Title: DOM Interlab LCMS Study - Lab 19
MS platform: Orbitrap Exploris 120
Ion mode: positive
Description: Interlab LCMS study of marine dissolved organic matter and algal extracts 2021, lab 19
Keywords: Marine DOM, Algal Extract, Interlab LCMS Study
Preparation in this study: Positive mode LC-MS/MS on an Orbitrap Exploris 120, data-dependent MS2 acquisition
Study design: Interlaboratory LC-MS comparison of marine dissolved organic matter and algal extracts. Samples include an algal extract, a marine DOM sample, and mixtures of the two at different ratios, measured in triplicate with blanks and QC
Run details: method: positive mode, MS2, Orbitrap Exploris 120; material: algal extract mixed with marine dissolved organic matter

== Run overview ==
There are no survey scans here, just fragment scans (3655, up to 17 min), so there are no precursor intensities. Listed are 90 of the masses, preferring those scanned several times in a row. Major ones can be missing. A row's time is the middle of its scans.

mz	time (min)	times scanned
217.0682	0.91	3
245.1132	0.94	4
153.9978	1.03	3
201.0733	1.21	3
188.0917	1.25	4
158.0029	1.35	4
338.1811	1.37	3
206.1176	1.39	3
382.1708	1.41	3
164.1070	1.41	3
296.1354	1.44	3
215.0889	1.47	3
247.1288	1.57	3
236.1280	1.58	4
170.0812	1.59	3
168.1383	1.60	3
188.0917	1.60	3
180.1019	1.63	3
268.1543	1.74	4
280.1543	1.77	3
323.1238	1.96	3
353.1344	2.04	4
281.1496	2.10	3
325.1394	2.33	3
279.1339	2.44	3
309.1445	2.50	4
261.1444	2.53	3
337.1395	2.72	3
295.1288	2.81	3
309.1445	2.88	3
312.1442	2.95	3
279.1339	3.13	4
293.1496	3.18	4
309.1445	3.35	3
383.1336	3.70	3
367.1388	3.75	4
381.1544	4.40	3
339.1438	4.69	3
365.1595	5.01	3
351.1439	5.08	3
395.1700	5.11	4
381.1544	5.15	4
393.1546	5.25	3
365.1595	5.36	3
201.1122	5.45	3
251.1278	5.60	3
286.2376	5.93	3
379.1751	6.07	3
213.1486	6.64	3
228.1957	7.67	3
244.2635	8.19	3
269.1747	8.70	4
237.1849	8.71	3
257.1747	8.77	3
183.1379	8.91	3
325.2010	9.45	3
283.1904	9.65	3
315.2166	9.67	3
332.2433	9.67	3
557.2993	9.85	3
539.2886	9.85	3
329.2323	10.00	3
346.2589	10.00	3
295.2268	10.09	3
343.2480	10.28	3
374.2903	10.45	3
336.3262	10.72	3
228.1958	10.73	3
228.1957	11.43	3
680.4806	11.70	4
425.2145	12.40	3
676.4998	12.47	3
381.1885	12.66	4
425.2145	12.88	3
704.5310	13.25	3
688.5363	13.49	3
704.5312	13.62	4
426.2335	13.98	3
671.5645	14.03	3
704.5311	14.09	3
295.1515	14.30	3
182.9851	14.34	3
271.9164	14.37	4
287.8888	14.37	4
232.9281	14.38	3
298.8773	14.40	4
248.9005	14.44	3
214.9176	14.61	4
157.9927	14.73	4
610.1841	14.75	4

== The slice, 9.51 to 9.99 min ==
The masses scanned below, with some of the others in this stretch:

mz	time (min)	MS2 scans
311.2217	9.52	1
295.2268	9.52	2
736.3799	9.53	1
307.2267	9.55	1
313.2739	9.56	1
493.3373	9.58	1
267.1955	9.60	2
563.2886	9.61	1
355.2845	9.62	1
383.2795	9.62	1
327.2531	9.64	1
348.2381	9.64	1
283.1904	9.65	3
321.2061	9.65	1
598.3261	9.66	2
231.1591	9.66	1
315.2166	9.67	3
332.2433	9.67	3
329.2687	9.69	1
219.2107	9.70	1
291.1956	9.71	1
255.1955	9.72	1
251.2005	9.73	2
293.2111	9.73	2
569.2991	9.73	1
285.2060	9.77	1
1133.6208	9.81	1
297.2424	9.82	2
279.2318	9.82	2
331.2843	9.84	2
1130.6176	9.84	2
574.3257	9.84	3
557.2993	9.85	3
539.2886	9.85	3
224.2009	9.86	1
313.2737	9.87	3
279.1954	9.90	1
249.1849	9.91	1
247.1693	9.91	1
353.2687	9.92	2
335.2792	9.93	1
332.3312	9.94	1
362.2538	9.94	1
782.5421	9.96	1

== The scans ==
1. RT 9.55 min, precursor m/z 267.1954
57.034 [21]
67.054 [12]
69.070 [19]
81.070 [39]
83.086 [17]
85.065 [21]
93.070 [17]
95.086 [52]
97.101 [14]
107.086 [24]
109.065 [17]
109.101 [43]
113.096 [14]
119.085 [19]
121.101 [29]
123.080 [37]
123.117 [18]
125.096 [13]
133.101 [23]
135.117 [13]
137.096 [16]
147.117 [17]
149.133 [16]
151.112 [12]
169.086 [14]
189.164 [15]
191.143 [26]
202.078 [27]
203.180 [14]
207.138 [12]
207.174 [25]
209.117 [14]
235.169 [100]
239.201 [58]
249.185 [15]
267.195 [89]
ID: The ion is C16H27O3+.
Peak formulas, by exact mass: 267.195 = C16H27O3+ (precursor); 249.185 = C16H25O2+; 239.201 = C15H27O2+; 235.169 = C15H23O2+; 209.117 = C12H17O3+; 207.174 = C14H23O+; 207.138 = C13H19O2+; 203.180 = C15H23+; 191.143 = C13H19O+; 189.164 = C14H21+; 169.086 = C9H13O3+; 151.112 = C10H15O+; 149.133 = C11H17+; 147.117 = C11H15+; 135.117 = C10H15+; 133.101 = C10H13+; 125.096 = C8H13O+; 123.117 = C9H15+; 119.085 = C9H11+; 113.096 = C7H13O+; 109.101 = C8H13+; 109.065 = C7H9O+; 107.086 = C8H11+; 97.101 = C7H13+; 95.086 = C7H11+; 93.070 = C7H9+; 85.065 = C5H9O+; 83.086 = C6H11+; 81.070 = C6H9+; 69.070 = C5H9+; 67.054 = C5H7+; 57.034 = C3H5O+

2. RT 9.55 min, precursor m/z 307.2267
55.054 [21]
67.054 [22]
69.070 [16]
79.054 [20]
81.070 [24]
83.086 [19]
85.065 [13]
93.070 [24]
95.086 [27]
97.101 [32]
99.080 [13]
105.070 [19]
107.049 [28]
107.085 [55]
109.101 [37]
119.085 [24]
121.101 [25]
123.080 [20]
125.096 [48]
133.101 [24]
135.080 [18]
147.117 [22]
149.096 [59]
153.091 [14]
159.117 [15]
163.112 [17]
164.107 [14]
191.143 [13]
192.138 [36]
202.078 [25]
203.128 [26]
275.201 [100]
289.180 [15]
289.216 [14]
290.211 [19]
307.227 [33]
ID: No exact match. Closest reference: FA 18:4;O ([M+H]+ 293.2111), shifted by +14.0157 (+CH2). So [M+H]+ of C19H30O3. The formula is firmer than the structure.
Peak formulas, by exact mass: 307.227 = C19H31O3+ (precursor); 289.216 = C19H29O2+; 275.201 = C18H27O2+; 191.143 = C13H19O+; 163.112 = C11H15O+; 159.117 = C12H15+; 149.096 = C10H13O+; 147.117 = C11H15+; 135.080 = C9H11O+; 133.101 = C10H13+; 125.096 = C8H13O+; 119.085 = C9H11+; 109.101 = C8H13+; 107.085 = C8H11+; 107.049 = C7H7O+; 105.070 = C8H9+; 97.101 = C7H13+; 95.086 = C7H11+; 93.070 = C7H9+; 85.065 = C5H9O+; 83.086 = C6H11+; 81.070 = C6H9+; 79.054 = C6H7+; 69.070 = C5H9+; 67.054 = C5H7+; 55.054 = C4H7+

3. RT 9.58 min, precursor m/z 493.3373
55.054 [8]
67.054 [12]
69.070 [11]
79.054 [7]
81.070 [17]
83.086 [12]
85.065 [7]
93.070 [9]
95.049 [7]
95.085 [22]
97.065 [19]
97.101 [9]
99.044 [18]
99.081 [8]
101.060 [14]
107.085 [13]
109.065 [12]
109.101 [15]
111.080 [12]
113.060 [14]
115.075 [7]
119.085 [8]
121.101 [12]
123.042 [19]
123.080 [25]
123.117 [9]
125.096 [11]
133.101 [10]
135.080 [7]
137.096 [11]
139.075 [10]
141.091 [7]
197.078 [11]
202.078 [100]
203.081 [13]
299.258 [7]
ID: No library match. Formula: undetermined. Fragments with one fitting formula: 141.091 C8H13O2+, 139.075 C8H11O2+, 135.080 C9H11O+, 133.101 C10H13+, 125.096 C8H13O+, 123.117 C9H15+, 119.085 C9H11+, 115.075 C6H11O2+, 113.060 C6H9O2+, 111.080 C7H11O+, 109.101 C8H13+, 109.065 C7H9O+, 107.085 C8H11+, 101.060 C5H9O2+, 99.081 C6H11O+, 99.044 C5H7O2+, 97.101 C7H13+, 97.065 C6H9O+, 95.085 C7H11+, 95.049 C6H7O+, 93.070 C7H9+, 85.065 C5H9O+, 83.086 C6H11+, 81.070 C6H9+, 79.054 C6H7+, 69.070 C5H9+, 67.054 C5H7+, 55.054 C4H7+.

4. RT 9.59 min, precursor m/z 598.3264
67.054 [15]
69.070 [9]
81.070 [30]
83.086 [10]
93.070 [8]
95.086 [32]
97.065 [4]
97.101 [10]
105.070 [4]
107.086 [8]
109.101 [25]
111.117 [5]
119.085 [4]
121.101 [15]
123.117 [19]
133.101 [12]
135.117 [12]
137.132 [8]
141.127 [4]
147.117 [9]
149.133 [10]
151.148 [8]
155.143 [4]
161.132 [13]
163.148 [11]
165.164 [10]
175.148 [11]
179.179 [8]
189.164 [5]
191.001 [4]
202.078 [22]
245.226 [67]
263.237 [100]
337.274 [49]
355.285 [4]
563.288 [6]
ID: Tentatively the lipid SQMG 18:2 (C27H48O11S, [M+NH4]+).
Peak formulas, by exact mass: 563.288 = C27H47O10S+; 355.285 = C21H39O4+; 337.274 = C21H37O3+; 263.237 = C18H31O+; 245.226 = C18H29+; 189.164 = C14H21+; 179.179 = C13H23+; 175.148 = C13H19+; 165.164 = C12H21+; 163.148 = C12H19+; 161.132 = C12H17+; 155.143 = C10H19O+; 151.148 = C11H19+; 149.133 = C11H17+; 147.117 = C11H15+; 137.132 = C10H17+; 135.117 = C10H15+; 133.101 = C10H13+; 123.117 = C9H15+; 119.085 = C9H11+; 111.117 = C8H15+; 109.101 = C8H13+; 107.086 = C8H11+; 105.070 = C8H9+; 97.101 = C7H13+; 97.065 = C6H9O+; 95.086 = C7H11+; 93.070 = C7H9+; 83.086 = C6H11+; 81.070 = C6H9+; 69.070 = C5H9+; 67.054 = C5H7+

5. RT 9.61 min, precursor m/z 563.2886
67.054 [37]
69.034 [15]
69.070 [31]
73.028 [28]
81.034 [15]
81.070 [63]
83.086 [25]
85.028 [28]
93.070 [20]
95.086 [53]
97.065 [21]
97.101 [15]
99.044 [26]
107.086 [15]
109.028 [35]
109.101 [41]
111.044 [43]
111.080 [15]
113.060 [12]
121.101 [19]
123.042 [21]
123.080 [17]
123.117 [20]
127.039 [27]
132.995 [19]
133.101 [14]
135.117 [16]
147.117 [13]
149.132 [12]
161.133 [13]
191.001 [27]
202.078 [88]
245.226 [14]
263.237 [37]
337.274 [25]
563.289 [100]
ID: Comes out with scan 4, and together they fit one molecule, C27H48O11S, as [M+NH4]+ there and [M+H-H2O]+ here. Without that clue: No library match. Candidate ion formulas, none certain: C27H47O10S+, score 0.81. If right, neutral C27H46O10S, [M+H]+. Assuming C27H47O10S+: fragment formulas: 337.274 C21H37O3+, 263.237 C18H31O+, 245.226 C18H29+, 191.001 C6H7O5S+, 161.133 C12H17+, 149.132 C11H17+, 147.117 C11H15+, 135.117 C10H15+, 133.101 C10H13+, 132.995 C4H5O3S+, 127.039 C6H7O3+, 123.117 C9H15+, 113.060 C6H9O2+, 111.080 C7H11O+, 111.044 C6H7O2+, 109.101 C8H13+, 109.028 C6H5O2+, 107.086 C8H11+, 99.044 C5H7O2+, 97.101 C7H13+, 97.065 C6H9O+, 95.086 C7H11+, 93.070 C7H9+, 85.028 C4H5O2+, 83.086 C6H11+, 81.070 C6H9+, 81.034 C5H5O+, 73.028 C3H5O2+, 69.070 C5H9+, 69.034 C4H5O+, 67.054 C5H7+.

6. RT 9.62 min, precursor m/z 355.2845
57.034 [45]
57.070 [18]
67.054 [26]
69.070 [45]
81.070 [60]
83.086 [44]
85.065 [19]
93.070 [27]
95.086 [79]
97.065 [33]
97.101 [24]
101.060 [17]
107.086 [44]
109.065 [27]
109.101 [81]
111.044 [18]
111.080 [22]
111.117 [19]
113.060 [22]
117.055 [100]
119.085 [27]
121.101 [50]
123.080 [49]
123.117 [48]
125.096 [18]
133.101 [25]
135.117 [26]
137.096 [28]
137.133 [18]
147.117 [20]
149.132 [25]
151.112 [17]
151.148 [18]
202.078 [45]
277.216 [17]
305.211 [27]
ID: Likely formula C21H38O4 ([M+H]+, ion C21H39O4+).
Peak formulas, by exact mass: 277.216 = C18H29O2+; 151.148 = C11H19+; 151.112 = C10H15O+; 149.132 = C11H17+; 147.117 = C11H15+; 137.133 = C10H17+; 135.117 = C10H15+; 133.101 = C10H13+; 125.096 = C8H13O+; 123.117 = C9H15+; 119.085 = C9H11+; 117.055 = C5H9O3+; 113.060 = C6H9O2+; 111.117 = C8H15+; 111.080 = C7H11O+; 111.044 = C6H7O2+; 109.101 = C8H13+; 109.065 = C7H9O+; 107.086 = C8H11+; 101.060 = C5H9O2+; 97.101 = C7H13+; 97.065 = C6H9O+; 95.086 = C7H11+; 93.070 = C7H9+; 85.065 = C5H9O+; 83.086 = C6H11+; 81.070 = C6H9+; 69.070 = C5H9+; 67.054 = C5H7+; 57.070 = C4H9+; 57.034 = C3H5O+

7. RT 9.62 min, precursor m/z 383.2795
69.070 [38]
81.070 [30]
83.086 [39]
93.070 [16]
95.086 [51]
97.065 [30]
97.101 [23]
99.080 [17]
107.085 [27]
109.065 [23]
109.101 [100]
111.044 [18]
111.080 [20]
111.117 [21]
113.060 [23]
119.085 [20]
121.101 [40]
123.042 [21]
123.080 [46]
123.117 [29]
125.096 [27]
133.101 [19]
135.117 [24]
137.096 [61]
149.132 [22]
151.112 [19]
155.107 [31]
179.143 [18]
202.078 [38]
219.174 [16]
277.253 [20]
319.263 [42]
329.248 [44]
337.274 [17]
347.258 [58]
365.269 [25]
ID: The ion is C22H39O5+.
Peak formulas, by exact mass: 365.269 = C22H37O4+; 347.258 = C22H35O3+; 337.274 = C21H37O3+; 329.248 = C22H33O2+; 319.263 = C21H35O2+; 277.253 = C19H33O+; 219.174 = C15H23O+; 179.143 = C12H19O+; 155.107 = C9H15O2+; 151.112 = C10H15O+; 149.132 = C11H17+; 135.117 = C10H15+; 133.101 = C10H13+; 125.096 = C8H13O+; 123.117 = C9H15+; 119.085 = C9H11+; 113.060 = C6H9O2+; 111.117 = C8H15+; 111.080 = C7H11O+; 111.044 = C6H7O2+; 109.101 = C8H13+; 109.065 = C7H9O+; 107.085 = C8H11+; 99.080 = C6H11O+; 97.101 = C7H13+; 97.065 = C6H9O+; 95.086 = C7H11+; 93.070 = C7H9+; 83.086 = C6H11+; 81.070 = C6H9+; 69.070 = C5H9+

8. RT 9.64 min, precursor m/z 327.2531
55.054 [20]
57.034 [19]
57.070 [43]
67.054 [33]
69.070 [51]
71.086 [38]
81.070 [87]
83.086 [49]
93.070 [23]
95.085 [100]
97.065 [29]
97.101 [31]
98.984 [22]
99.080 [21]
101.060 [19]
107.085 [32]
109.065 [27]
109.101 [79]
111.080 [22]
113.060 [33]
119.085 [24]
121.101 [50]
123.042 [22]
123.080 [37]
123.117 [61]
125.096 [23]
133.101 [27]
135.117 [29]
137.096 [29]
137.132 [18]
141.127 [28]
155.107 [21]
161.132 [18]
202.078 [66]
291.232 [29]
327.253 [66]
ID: The ion is C19H35O4+.
Peak formulas, by exact mass: 327.253 = C19H35O4+ (precursor); 291.232 = C19H31O2+; 161.132 = C12H17+; 155.107 = C9H15O2+; 141.127 = C9H17O+; 137.132 = C10H17+; 135.117 = C10H15+; 133.101 = C10H13+; 125.096 = C8H13O+; 123.117 = C9H15+; 119.085 = C9H11+; 113.060 = C6H9O2+; 111.080 = C7H11O+; 109.101 = C8H13+; 109.065 = C7H9O+; 107.085 = C8H11+; 101.060 = C5H9O2+; 99.080 = C6H11O+; 97.101 = C7H13+; 97.065 = C6H9O+; 95.085 = C7H11+; 93.070 = C7H9+; 83.086 = C6H11+; 81.070 = C6H9+; 71.086 = C5H11+; 69.070 = C5H9+; 67.054 = C5H7+; 57.070 = C4H9+; 57.034 = C3H5O+; 55.054 = C4H7+

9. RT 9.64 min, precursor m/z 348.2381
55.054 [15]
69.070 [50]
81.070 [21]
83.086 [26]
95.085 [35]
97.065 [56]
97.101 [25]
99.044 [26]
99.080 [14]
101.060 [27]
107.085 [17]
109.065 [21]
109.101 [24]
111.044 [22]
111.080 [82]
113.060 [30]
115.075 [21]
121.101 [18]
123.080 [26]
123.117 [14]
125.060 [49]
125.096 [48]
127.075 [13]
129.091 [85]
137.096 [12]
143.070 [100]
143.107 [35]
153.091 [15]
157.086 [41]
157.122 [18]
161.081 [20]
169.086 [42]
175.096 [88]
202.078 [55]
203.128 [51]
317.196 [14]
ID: Likely formula C17H30O6 ([M+NH4]+, ion C17H34NO6+).
Peak formulas, by exact mass: 317.196 = C16H29O6+; 203.128 = C10H19O4+; 175.096 = C8H15O4+; 169.086 = C9H13O3+; 161.081 = C7H13O4+; 157.122 = C9H17O2+; 157.086 = C8H13O3+; 153.091 = C9H13O2+; 143.107 = C8H15O2+; 143.070 = C7H11O3+; 129.091 = C7H13O2+; 127.075 = C7H11O2+; 125.096 = C8H13O+; 125.060 = C7H9O2+; 123.117 = C9H15+; 115.075 = C6H11O2+; 113.060 = C6H9O2+; 111.080 = C7H11O+; 111.044 = C6H7O2+; 109.101 = C8H13+; 109.065 = C7H9O+; 107.085 = C8H11+; 101.060 = C5H9O2+; 99.080 = C6H11O+; 99.044 = C5H7O2+; 97.101 = C7H13+; 97.065 = C6H9O+; 95.085 = C7H11+; 83.086 = C6H11+; 81.070 = C6H9+; 69.070 = C5H9+; 55.054 = C4H7+

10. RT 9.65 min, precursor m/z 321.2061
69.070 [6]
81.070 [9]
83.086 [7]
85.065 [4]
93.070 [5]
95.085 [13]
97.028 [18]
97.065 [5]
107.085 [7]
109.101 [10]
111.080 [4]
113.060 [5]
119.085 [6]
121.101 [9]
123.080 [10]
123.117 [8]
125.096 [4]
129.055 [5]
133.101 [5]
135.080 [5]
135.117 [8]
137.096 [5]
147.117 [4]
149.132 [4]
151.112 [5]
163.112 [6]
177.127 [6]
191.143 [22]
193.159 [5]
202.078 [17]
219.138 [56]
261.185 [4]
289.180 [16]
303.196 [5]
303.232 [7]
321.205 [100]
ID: The ion is C19H29O4+.
Peak formulas, by exact mass: 321.205 = C19H29O4+ (precursor); 303.196 = C19H27O3+; 289.180 = C18H25O3+; 261.185 = C17H25O2+; 219.138 = C14H19O2+; 193.159 = C13H21O+; 191.143 = C13H19O+; 177.127 = C12H17O+; 163.112 = C11H15O+; 151.112 = C10H15O+; 149.132 = C11H17+; 147.117 = C11H15+; 135.117 = C10H15+; 135.080 = C9H11O+; 133.101 = C10H13+; 129.055 = C6H9O3+; 125.096 = C8H13O+; 123.117 = C9H15+; 119.085 = C9H11+; 113.060 = C6H9O2+; 111.080 = C7H11O+; 109.101 = C8H13+; 107.085 = C8H11+; 97.065 = C6H9O+; 97.028 = C5H5O2+; 95.085 = C7H11+; 93.070 = C7H9+; 85.065 = C5H9O+; 83.086 = C6H11+; 81.070 = C6H9+; 69.070 = C5H9+

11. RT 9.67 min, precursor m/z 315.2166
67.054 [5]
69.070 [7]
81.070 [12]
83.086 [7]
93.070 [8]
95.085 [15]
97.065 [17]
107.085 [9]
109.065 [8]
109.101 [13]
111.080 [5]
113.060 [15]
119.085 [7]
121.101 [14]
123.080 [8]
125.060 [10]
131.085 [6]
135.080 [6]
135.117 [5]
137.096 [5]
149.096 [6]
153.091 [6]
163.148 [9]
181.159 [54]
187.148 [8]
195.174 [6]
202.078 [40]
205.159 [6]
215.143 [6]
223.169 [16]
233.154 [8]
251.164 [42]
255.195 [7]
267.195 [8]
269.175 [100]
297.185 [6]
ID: Likely formula C17H30O5 ([M+H]+, ion C17H31O5+).
Peak formulas, by exact mass: 269.175 = C15H25O4+; 267.195 = C16H27O3+; 255.195 = C15H27O3+; 251.164 = C15H23O3+; 233.154 = C15H21O2+; 223.169 = C14H23O2+; 215.143 = C15H19O+; 205.159 = C14H21O+; 195.174 = C13H23O+; 187.148 = C14H19+; 181.159 = C12H21O+; 163.148 = C12H19+; 153.091 = C9H13O2+; 149.096 = C10H13O+; 135.117 = C10H15+; 135.080 = C9H11O+; 131.085 = C10H11+; 125.060 = C7H9O2+; 119.085 = C9H11+; 113.060 = C6H9O2+; 111.080 = C7H11O+; 109.101 = C8H13+; 109.065 = C7H9O+; 107.085 = C8H11+; 97.065 = C6H9O+; 95.085 = C7H11+; 93.070 = C7H9+; 83.086 = C6H11+; 81.070 = C6H9+; 69.070 = C5H9+; 67.054 = C5H7+

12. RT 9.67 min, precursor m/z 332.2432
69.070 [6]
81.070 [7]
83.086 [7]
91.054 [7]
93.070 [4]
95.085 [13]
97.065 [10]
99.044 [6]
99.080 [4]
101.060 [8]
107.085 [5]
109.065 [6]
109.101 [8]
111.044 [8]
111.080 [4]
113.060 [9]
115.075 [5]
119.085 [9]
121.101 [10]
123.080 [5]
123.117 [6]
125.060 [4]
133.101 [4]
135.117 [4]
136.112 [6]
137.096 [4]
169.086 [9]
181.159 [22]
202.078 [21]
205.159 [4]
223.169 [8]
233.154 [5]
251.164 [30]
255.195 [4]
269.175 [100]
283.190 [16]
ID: Comes out with scan 11, and the two masses fit one molecule, C17H30O5, as [M+H]+ there and [M+NH4]+ here. That would make the ion C17H34NO5+.
Peak formulas, by exact mass: 283.190 = C16H27O4+; 269.175 = C15H25O4+; 255.195 = C15H27O3+; 251.164 = C15H23O3+; 233.154 = C15H21O2+; 223.169 = C14H23O2+; 181.159 = C12H21O+; 169.086 = C9H13O3+; 125.060 = C7H9O2+; 123.117 = C9H15+; 119.085 = C9H11+; 115.075 = C6H11O2+; 113.060 = C6H9O2+; 111.044 = C6H7O2+; 109.101 = C8H13+; 109.065 = C7H9O+; 107.085 = C8H11+; 101.060 = C5H9O2+; 99.044 = C5H7O2+; 97.065 = C6H9O+; 95.085 = C7H11+; 91.054 = C7H7+; 83.086 = C6H11+; 81.070 = C6H9+; 69.070 = C5H9+

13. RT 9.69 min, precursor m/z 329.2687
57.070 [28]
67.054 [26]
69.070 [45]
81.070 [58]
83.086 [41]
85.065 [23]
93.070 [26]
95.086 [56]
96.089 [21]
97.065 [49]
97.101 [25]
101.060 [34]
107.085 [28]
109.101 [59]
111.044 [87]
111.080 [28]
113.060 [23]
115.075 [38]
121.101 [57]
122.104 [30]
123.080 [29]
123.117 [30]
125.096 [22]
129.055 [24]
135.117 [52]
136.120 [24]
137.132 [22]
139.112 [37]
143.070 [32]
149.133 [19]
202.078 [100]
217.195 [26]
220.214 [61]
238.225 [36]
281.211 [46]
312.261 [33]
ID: Likely formula C19H36O4 ([M+H]+, ion C19H37O4+).
Peak formulas, by exact mass: 281.211 = C17H29O3+; 217.195 = C16H25+; 149.133 = C11H17+; 143.070 = C7H11O3+; 139.112 = C9H15O+; 137.132 = C10H17+; 135.117 = C10H15+; 129.055 = C6H9O3+; 125.096 = C8H13O+; 123.117 = C9H15+; 115.075 = C6H11O2+; 113.060 = C6H9O2+; 111.080 = C7H11O+; 111.044 = C6H7O2+; 109.101 = C8H13+; 107.085 = C8H11+; 101.060 = C5H9O2+; 97.101 = C7H13+; 97.065 = C6H9O+; 95.086 = C7H11+; 93.070 = C7H9+; 85.065 = C5H9O+; 83.086 = C6H11+; 81.070 = C6H9+; 69.070 = C5H9+; 67.054 = C5H7+; 57.070 = C4H9+

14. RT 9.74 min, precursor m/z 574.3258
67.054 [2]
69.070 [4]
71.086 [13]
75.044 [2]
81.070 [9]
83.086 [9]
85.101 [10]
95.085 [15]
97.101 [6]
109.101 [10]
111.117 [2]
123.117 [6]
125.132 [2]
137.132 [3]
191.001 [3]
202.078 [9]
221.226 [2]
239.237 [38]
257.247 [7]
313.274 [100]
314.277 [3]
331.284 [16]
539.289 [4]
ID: Tentatively the lipid SQMG 16:0 (C25H48O11S, [M+NH4]+).
Peak formulas, by exact mass: 331.284 = C19H39O4+; 313.274 = C19H37O3+; 257.247 = C16H33O2+; 239.237 = C16H31O+; 123.117 = C9H15+; 109.101 = C8H13+; 97.101 = C7H13+; 95.085 = C7H11+; 85.101 = C6H13+; 83.086 = C6H11+; 81.070 = C6H9+; 71.086 = C5H11+

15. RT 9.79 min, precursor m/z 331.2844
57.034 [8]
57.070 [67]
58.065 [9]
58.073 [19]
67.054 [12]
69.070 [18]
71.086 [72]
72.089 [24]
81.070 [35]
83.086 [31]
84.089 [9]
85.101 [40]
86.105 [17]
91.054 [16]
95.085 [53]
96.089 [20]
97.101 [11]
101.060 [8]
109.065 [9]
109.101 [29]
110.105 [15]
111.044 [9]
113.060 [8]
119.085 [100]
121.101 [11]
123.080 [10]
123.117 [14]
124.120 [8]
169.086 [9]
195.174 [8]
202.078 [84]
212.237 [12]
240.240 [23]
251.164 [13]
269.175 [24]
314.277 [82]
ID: Tentatively the lipid MG 16:0 (C19H38O4, [M+H]+).
Peak formulas, by exact mass: 123.117 = C9H15+; 119.085 = C9H11+; 113.060 = C6H9O2+; 111.044 = C6H7O2+; 109.101 = C8H13+; 109.065 = C7H9O+; 101.060 = C5H9O2+; 97.101 = C7H13+; 95.085 = C7H11+; 91.054 = C7H7+; 85.101 = C6H13+; 83.086 = C6H11+; 81.070 = C6H9+; 71.086 = C5H11+; 69.070 = C5H9+; 67.054 = C5H7+; 57.070 = C4H9+; 57.034 = C3H5O+

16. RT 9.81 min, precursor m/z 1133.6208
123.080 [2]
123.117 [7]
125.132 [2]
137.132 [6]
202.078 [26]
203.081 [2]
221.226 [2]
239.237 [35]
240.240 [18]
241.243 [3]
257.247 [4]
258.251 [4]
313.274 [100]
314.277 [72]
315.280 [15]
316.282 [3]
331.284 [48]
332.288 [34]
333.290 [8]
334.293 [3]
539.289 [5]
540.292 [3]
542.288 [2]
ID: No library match. Formula: undetermined. Fragments with one fitting formula: 137.132 C10H17+, 123.117 C9H15+.

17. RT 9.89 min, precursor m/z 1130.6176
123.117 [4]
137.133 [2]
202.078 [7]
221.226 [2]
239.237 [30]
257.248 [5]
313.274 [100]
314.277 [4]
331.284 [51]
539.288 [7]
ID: Comes out with scan 14, and together they fit one molecule, C25H48O11S, as [M+NH4]+ there and [2M+NH4]+ here. Probably SQMG 16:0, C25H48O11S, as [2M+NH4]+. This ion alone may not settle the call.
Peak formulas, by exact mass: 331.284 = C19H39O4+; 313.274 = C19H37O3+; 257.248 = C16H33O2+; 239.237 = C16H31O+; 123.117 = C9H15+

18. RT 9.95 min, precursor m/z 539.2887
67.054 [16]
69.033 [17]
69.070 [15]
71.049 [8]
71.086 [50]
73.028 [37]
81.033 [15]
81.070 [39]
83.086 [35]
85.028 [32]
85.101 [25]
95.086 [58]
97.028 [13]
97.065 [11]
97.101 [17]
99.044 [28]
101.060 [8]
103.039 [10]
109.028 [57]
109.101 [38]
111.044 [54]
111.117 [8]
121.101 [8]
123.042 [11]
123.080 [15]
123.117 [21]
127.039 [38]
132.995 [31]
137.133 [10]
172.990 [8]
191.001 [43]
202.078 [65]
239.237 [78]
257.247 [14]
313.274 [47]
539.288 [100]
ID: Appears at about the same time as scan 17, and the two masses fit one molecule, C25H48O11S, as [2M+NH4]+ there and [M+H-H2O]+ here. The ion is then C25H47O10S+.
Peak formulas, by exact mass: 539.288 = C25H47O10S+ (precursor); 313.274 = C19H37O3+; 257.247 = C16H33O2+; 239.237 = C16H31O+; 191.001 = C6H7O5S+; 172.990 = C6H5O4S+; 137.133 = C10H17+; 132.995 = C4H5O3S+; 127.039 = C6H7O3+; 123.117 = C9H15+; 111.117 = C8H15+; 111.044 = C6H7O2+; 109.101 = C8H13+; 109.028 = C6H5O2+; 103.039 = C4H7O3+; 101.060 = C5H9O2+; 99.044 = C5H7O2+; 97.101 = C7H13+; 97.065 = C6H9O+; 97.028 = C5H5O2+; 95.086 = C7H11+; 85.101 = C6H13+; 85.028 = C4H5O2+; 83.086 = C6H11+; 81.070 = C6H9+; 81.033 = C5H5O+; 73.028 = C3H5O2+; 71.086 = C5H11+; 71.049 = C4H7O+; 69.070 = C5H9+; 69.033 = C4H5O+; 67.054 = C5H7+

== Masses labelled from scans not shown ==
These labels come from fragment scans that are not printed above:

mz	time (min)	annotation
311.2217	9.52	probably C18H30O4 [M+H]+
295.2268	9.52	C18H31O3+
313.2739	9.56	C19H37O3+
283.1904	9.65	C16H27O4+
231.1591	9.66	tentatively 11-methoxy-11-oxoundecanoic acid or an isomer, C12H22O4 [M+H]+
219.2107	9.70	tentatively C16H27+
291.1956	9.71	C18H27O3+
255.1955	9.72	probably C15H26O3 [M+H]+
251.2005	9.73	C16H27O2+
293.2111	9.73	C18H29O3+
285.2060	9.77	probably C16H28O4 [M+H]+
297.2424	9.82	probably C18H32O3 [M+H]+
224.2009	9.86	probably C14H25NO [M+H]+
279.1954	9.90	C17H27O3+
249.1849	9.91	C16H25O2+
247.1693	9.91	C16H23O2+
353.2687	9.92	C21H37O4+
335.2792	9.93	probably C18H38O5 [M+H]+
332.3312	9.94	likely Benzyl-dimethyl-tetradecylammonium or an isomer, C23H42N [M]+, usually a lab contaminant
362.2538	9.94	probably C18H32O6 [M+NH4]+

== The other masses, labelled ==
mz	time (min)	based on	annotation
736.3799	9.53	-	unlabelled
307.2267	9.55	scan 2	probably C19H30O3 [M+H]+
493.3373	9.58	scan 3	unlabelled
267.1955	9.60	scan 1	C16H27O3+
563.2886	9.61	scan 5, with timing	probably [M+H-H2O]+ of the molecule that gives 598.3261 (tentatively SQMG 18:2)
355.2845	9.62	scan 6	probably C21H38O4 [M+H]+
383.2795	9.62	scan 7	C22H39O5+
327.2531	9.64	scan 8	C19H35O4+
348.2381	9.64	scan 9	probably C17H30O6 [M+NH4]+
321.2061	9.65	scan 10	C19H29O4+
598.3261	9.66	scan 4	tentatively SQMG 18:2, C27H48O11S [M+NH4]+
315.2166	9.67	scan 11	probably C17H30O5 [M+H]+
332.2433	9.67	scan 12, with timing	probably [M+NH4]+ of the molecule that gives 315.2166 (C17H30O5)
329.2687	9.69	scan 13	probably C19H36O4 [M+H]+
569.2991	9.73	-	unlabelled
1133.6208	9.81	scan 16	unlabelled
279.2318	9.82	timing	probably [M+H-H2O]+ of the molecule that gives 297.2424 (C18H32O3)
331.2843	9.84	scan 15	tentatively MG 16:0, C19H38O4 [M+H]+
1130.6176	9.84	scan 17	likely SQMG 16:0, C25H48O11S [2M+NH4]+
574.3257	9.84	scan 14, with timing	probably [M+NH4]+ of the molecule that gives 1130.6176 (likely SQMG 16:0)
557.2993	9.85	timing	probably [M+H]+ of the molecule that gives 1130.6176 (likely SQMG 16:0)
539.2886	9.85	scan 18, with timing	probably [M+H-H2O]+ of the molecule that gives 1130.6176 (likely SQMG 16:0)
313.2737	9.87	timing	probably [M+H-H2O]+ of the molecule that gives 331.2843 (tentatively MG 16:0)
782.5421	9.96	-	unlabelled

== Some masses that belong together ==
- At 9.66 min, 2 masses probably come from one molecule, tentatively SQMG 18:2 (C27H48O11S): 598.3261 [M+NH4]+ and 563.2886 [M+H-H2O]+.
- At 9.67 min, 2 masses probably come from one molecule, C17H30O5: 315.2166 [M+H]+ and 332.2433 [M+NH4]+.
- At 9.82 min, 2 masses probably come from one molecule, C18H32O3: 297.2424 [M+H]+ and 279.2318 [M+H-H2O]+.
- At 9.84 min, 4 masses probably come from one molecule, likely SQMG 16:0 (C25H48O11S): 1130.6176 [2M+NH4]+, 557.2993 [M+H]+, 574.3257 [M+NH4]+ and 539.2886 [M+H-H2O]+.
- At 9.84 min, 2 masses probably come from one molecule, tentatively MG 16:0 (C19H38O4): 331.2843 [M+H]+ and 313.2737 [M+H-H2O]+.